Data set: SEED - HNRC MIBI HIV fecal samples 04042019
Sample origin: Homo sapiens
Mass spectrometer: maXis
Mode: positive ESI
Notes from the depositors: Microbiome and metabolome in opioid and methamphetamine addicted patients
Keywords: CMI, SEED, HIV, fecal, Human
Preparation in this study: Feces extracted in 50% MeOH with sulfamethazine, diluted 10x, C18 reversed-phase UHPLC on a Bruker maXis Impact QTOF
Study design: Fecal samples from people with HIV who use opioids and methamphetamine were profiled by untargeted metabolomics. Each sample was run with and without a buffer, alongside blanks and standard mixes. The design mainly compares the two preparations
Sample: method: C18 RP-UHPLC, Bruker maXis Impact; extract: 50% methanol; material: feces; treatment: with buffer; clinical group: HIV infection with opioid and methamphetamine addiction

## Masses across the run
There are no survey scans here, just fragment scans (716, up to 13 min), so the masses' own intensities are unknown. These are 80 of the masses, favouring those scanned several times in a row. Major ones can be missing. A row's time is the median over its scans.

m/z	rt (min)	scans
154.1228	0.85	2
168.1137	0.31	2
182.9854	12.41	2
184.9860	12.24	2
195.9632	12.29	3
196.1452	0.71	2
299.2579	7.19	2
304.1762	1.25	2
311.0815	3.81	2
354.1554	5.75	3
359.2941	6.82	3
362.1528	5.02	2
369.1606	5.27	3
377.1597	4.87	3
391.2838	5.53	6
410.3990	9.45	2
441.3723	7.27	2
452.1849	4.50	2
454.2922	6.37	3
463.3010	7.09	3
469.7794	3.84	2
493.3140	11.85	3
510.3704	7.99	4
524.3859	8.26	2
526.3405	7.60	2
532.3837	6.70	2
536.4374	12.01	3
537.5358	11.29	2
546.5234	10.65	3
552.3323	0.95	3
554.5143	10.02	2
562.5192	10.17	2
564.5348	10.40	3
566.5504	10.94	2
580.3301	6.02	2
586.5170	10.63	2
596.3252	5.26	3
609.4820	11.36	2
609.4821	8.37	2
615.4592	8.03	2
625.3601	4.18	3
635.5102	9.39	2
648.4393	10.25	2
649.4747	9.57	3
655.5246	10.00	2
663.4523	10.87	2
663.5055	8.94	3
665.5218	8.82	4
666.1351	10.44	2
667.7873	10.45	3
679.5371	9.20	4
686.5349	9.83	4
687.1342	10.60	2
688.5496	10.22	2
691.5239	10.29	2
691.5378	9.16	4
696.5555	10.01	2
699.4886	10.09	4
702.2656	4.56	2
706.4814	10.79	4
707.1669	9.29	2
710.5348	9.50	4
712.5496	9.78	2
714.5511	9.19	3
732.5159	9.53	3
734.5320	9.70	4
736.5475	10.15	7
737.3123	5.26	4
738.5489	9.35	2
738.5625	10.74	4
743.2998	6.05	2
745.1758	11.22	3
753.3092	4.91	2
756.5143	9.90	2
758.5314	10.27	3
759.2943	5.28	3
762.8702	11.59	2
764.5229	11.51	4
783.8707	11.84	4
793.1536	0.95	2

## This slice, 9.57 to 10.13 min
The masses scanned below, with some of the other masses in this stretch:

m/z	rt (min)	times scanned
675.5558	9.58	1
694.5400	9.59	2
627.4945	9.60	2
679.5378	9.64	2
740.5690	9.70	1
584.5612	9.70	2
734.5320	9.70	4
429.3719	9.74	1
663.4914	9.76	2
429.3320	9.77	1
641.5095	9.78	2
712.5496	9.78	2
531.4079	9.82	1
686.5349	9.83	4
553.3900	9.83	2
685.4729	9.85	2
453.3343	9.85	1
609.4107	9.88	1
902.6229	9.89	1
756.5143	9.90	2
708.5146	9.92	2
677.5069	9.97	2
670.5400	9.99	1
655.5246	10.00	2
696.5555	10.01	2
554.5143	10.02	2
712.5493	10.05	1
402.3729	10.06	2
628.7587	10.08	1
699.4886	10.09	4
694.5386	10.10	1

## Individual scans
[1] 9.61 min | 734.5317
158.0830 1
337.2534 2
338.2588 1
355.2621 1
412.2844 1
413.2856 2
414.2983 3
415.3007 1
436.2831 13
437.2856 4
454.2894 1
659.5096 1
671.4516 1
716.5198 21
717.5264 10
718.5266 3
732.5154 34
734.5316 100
Best ion formula, uncertain: C44H73NNaO6+. Confidence 0.83.

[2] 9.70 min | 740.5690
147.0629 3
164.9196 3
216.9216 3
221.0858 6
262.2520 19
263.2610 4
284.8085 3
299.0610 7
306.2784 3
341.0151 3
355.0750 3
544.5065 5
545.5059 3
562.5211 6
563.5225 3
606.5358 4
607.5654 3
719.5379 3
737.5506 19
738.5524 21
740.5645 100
Best ion formula, uncertain: C42H78NO9+. This scan alone may not settle the call.

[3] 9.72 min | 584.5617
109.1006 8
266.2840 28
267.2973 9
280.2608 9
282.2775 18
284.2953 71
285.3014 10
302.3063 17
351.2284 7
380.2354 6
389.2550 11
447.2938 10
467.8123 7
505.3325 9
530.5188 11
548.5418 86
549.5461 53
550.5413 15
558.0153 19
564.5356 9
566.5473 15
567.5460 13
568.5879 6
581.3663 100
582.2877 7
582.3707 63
The ion is C36H74NO4+. This scan alone may not settle the call.

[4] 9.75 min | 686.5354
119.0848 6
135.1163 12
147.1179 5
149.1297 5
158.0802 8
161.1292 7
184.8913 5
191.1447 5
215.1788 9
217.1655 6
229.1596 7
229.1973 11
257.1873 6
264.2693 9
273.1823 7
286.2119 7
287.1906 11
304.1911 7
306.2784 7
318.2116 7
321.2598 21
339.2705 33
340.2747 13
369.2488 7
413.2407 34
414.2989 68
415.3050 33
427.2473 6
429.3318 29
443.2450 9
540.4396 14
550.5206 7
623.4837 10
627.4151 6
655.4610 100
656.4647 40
Best ion formula, uncertain: C42H72NO6+.

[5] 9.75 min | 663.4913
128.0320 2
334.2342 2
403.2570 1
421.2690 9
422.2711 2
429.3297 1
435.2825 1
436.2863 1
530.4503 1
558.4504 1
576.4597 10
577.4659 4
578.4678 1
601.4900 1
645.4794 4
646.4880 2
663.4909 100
Tentatively Topostin D (D640), CCCCCCCCCCCCCC(CC(=O)NCC(=O)NC(CO)C(=O)O)OC(=O)CCCCCCCCCCCC(C)C or a related isomer (C36H68N2O7, [M+Na]+). Confidence 0.53. Likely class: Carboxylic acids and derivatives.

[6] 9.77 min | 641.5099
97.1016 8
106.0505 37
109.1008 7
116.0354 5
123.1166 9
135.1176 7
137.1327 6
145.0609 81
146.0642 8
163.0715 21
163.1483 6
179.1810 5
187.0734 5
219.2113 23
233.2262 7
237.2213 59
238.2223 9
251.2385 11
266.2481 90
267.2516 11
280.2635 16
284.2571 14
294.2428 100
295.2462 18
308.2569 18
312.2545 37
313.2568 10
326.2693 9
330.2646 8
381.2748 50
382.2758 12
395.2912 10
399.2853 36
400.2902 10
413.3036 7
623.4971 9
Appears at about the same time as scan 5, and together they fit one molecule, C36H68N2O7, as [M+Na]+ there and [M+H]+ here. The ion is then C36H69N2O7+.

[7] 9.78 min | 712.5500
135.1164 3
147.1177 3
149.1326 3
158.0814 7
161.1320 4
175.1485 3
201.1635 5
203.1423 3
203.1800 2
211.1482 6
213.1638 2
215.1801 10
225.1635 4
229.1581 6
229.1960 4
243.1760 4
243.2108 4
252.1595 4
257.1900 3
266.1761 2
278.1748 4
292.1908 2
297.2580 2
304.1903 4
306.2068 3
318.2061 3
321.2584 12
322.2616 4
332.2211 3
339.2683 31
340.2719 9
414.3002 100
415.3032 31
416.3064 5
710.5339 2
Fragment formulas: 414.3002 C26H40NO3+, 339.2683 C24H35O+. Tentatively CCCCCC=CCC=CCCCCCCCC(=O)OC1CCC2(C)C(CCC3C2CC(O)C2(C)C(C(C)CCC(=O)NCC(=O)O)CCC32)C1 or a related isomer (C44H73NO6, [M+H]+). Confidence 0.59.

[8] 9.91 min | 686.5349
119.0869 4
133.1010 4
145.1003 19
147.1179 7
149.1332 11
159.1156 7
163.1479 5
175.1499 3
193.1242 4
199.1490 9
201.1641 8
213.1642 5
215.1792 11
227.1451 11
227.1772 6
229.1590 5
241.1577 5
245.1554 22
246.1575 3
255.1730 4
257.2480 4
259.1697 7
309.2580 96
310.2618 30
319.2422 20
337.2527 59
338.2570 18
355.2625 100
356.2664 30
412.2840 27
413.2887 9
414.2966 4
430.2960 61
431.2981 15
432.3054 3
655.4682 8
Ion C42H72NO6+, likely [M+H]+ of C42H71NO6; structure open. Confidence 0.98.
Structure candidates for C42H71NO6 [M+H]+, most likely first:
0.18 CCCCCCCCCCCCCCCC(=O)OC1CCC2(C)C(CCC3C2CC(=O)C2(C)C(C(C)CCC(=O)NCC(=O)O)CCC32)C1 (in silico)
0.82 not listed

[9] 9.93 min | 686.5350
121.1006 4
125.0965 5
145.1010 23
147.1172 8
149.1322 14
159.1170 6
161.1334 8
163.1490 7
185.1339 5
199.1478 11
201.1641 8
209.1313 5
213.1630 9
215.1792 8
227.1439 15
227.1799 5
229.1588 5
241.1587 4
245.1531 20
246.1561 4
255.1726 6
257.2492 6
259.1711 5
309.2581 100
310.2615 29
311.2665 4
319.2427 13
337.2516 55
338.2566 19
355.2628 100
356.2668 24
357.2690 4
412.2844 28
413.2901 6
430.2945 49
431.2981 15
Ion C42H72NO6+, likely [M+H]+ of C42H71NO6; structure open. Confidence 0.98. Likely class: Steroids and steroid derivatives.
Structure candidates for C42H71NO6 [M+H]+, most likely first:
0.18 CCCCCCCCCCCCCCCC(=O)OC1CCC2(C)C(CCC3C2CC(=O)C2(C)C(C(C)CCC(=O)NCC(=O)O)CCC32)C1 (in silico)
0.82 not listed

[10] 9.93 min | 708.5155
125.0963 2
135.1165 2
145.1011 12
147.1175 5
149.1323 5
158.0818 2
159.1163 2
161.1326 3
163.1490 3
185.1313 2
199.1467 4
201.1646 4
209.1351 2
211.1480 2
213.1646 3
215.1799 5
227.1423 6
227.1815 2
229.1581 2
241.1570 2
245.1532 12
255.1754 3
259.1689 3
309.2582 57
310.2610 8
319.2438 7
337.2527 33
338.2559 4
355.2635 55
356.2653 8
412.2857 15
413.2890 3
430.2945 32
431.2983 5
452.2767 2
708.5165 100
Ion C42H71NNaO6+, likely [M+Na]+ of C42H71NO6; structure open. Another ion of the same compound would help confirm this. Confidence 0.91.

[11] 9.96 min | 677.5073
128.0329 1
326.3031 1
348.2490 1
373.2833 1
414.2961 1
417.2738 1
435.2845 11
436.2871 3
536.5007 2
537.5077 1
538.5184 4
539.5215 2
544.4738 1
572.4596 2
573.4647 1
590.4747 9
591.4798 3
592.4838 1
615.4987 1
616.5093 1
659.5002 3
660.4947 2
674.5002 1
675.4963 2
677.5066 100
Ion C37H70N2NaO7+, likely [M+Na]+ of C37H70N2O7; structure open. Confidence 0.96.
Structure candidates for C37H70N2O7 [M+Na]+, most likely first:
0.48 CC(C)CCCCCCCCCCCC(=O)OC(CCCCCCCCCCCC(C)C)CC(=O)NCC(=O)NC(CO)C(=O)O
0.07 NAGlySer 15:0/17:0, CCCCCCCCCCCCCCC(=O)OC(CCCCCCCC)CCCCCCCC(=O)NCC(=O)NC(CO)C(=O)O
0.05 CCCC(C)CCCCCCCCCC(CC(=O)NCC(=O)NC(CO)C(=O)O)OC(=O)CCCCCCCCCCCC(C)C
0.40 not listed

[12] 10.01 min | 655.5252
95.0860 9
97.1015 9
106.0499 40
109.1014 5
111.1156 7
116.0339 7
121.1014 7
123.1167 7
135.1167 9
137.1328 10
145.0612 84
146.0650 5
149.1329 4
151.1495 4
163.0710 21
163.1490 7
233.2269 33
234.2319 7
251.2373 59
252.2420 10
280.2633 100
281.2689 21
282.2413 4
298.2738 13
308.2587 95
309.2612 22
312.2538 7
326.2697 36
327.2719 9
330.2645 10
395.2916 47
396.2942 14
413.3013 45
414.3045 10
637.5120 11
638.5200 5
Elutes with scan 11, and the two masses fit one molecule, C37H70N2O7, as [M+Na]+ there and [M+H]+ here. The ion is then C37H71N2O7+.
Structure candidates for C37H70N2O7 [M+H]+, most likely first:
0.49 CC(C)CCCCCCCCCCCC(=O)OC(CCCCCCCCCCCC(C)C)CC(=O)NCC(=O)NC(CO)C(=O)O
0.05 NAGlySer 15:0/17:0, CCCCCCCCCCCCCCC(=O)OC(CCCCCCCC)CCCCCCCC(=O)NCC(=O)NC(CO)C(=O)O
0.46 not listed

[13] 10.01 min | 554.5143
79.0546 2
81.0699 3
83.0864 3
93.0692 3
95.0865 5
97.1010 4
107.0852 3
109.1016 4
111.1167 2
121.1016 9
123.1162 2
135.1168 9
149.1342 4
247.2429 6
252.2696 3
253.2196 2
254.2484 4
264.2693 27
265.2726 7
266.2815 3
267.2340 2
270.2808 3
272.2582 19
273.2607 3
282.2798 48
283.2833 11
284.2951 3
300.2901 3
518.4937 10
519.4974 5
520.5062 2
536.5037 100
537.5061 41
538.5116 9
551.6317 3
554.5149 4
Ion C34H68NO4+, likely [M+H]+ of C34H67NO4; structure open. Confidence 0.98. Likely class: Sphingolipids.

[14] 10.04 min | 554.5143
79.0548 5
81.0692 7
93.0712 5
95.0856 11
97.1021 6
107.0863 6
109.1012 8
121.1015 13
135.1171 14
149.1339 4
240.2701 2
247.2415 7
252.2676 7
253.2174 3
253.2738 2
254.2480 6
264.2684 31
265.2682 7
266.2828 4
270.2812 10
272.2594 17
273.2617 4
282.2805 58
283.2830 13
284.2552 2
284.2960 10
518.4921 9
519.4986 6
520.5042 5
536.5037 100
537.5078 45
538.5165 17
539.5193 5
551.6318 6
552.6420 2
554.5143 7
Ion C34H68NO4+, likely [M+H]+ of C34H67NO4; structure open. Confidence 0.97.

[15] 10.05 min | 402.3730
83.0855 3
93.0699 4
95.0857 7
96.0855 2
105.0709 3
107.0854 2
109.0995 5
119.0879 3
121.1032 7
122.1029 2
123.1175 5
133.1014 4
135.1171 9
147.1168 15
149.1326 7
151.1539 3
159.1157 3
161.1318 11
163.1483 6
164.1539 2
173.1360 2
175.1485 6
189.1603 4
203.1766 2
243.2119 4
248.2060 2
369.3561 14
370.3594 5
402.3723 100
The ion is C27H48NO+. Confidence 1.00.

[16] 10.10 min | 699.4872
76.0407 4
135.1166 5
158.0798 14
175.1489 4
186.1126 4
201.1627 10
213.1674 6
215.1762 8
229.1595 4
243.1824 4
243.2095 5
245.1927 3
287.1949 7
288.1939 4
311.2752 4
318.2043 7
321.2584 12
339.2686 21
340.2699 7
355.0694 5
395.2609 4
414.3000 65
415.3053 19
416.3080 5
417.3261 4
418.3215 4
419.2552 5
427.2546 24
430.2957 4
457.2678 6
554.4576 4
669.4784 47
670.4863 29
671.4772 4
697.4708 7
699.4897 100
Mass differences fit CH2O to 669.4784. Low-mass fragments fit 135.1166 C10H15+.

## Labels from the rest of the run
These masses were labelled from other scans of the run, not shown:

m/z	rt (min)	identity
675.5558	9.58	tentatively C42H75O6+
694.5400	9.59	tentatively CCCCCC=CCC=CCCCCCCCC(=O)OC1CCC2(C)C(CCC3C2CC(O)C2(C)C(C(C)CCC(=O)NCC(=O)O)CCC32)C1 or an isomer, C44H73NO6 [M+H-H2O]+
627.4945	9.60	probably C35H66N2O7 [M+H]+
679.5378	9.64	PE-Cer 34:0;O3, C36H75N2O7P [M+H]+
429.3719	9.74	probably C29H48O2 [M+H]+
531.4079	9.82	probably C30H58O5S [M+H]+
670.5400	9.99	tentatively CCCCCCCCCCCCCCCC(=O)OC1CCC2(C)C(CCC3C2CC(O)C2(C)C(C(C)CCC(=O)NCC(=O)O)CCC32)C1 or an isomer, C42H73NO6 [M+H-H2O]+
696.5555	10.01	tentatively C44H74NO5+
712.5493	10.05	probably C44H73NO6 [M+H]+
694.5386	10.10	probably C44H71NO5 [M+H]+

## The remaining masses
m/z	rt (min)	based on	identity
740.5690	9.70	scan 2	tentatively C42H78NO9+
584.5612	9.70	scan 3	probably C36H74NO4+
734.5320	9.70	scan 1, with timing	probably [M+Na]+ of the molecule that gives 712.5496 (C44H73NO6)
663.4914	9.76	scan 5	tentatively Topostin D (D640) or an isomer, C36H68N2O7 [M+Na]+
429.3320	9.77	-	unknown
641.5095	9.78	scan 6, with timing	probably [M+H]+ of the molecule that gives 663.4914 (tentatively Topostin D (D640) or an isomer)
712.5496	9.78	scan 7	tentatively CCCCCC=CCC=CCCCCCCCC(=O)OC1CCC2(C)C(CCC3C2CC(O)C2(C)C(C(C)CCC(=O)NCC(=O)O)CCC32)C1 or an isomer, C44H73NO6 [M+H]+
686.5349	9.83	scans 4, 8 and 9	probably C42H71NO6 [M+H]+
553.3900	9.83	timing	probably [M+Na]+ of the molecule that gives 531.4079 (C30H58O5S)
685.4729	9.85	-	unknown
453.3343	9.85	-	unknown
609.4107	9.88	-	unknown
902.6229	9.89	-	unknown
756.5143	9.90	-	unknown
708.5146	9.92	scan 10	probably C42H71NO6 [M+Na]+
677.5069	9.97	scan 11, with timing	probably [M+Na]+ of the molecule that gives 655.5246 (C37H70N2O7)
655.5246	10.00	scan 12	probably C37H70N2O7 [M+H]+
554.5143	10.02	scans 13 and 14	probably C34H67NO4 [M+H]+
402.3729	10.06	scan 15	C27H48NO+
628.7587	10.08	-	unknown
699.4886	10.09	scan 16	unknown

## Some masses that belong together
- At 9.76 min, 2 masses probably come from one molecule, tentatively Topostin D (D640) or an isomer (C36H68N2O7): 663.4914 [M+Na]+ and 641.5095 [M+H]+.
- At 9.78 min, 2 masses probably come from one molecule, tentatively CCCCCC=CCC=CCCCCCCCC(=O)OC1CCC2(C)C(CCC3C2CC(O)C2(C)C(C(C)CCC(=O)NCC(=O)O)CCC32)C1 or an isomer (C44H73NO6): 712.5496 [M+H]+ and 734.5320 [M+Na]+.
- At 9.82 min, 2 masses probably come from one molecule, C30H58O5S: 531.4079 [M+H]+ and 553.3900 [M+Na]+.
- At 10.00 min, 2 masses probably come from one molecule, C37H70N2O7: 655.5246 [M+H]+ and 677.5069 [M+Na]+.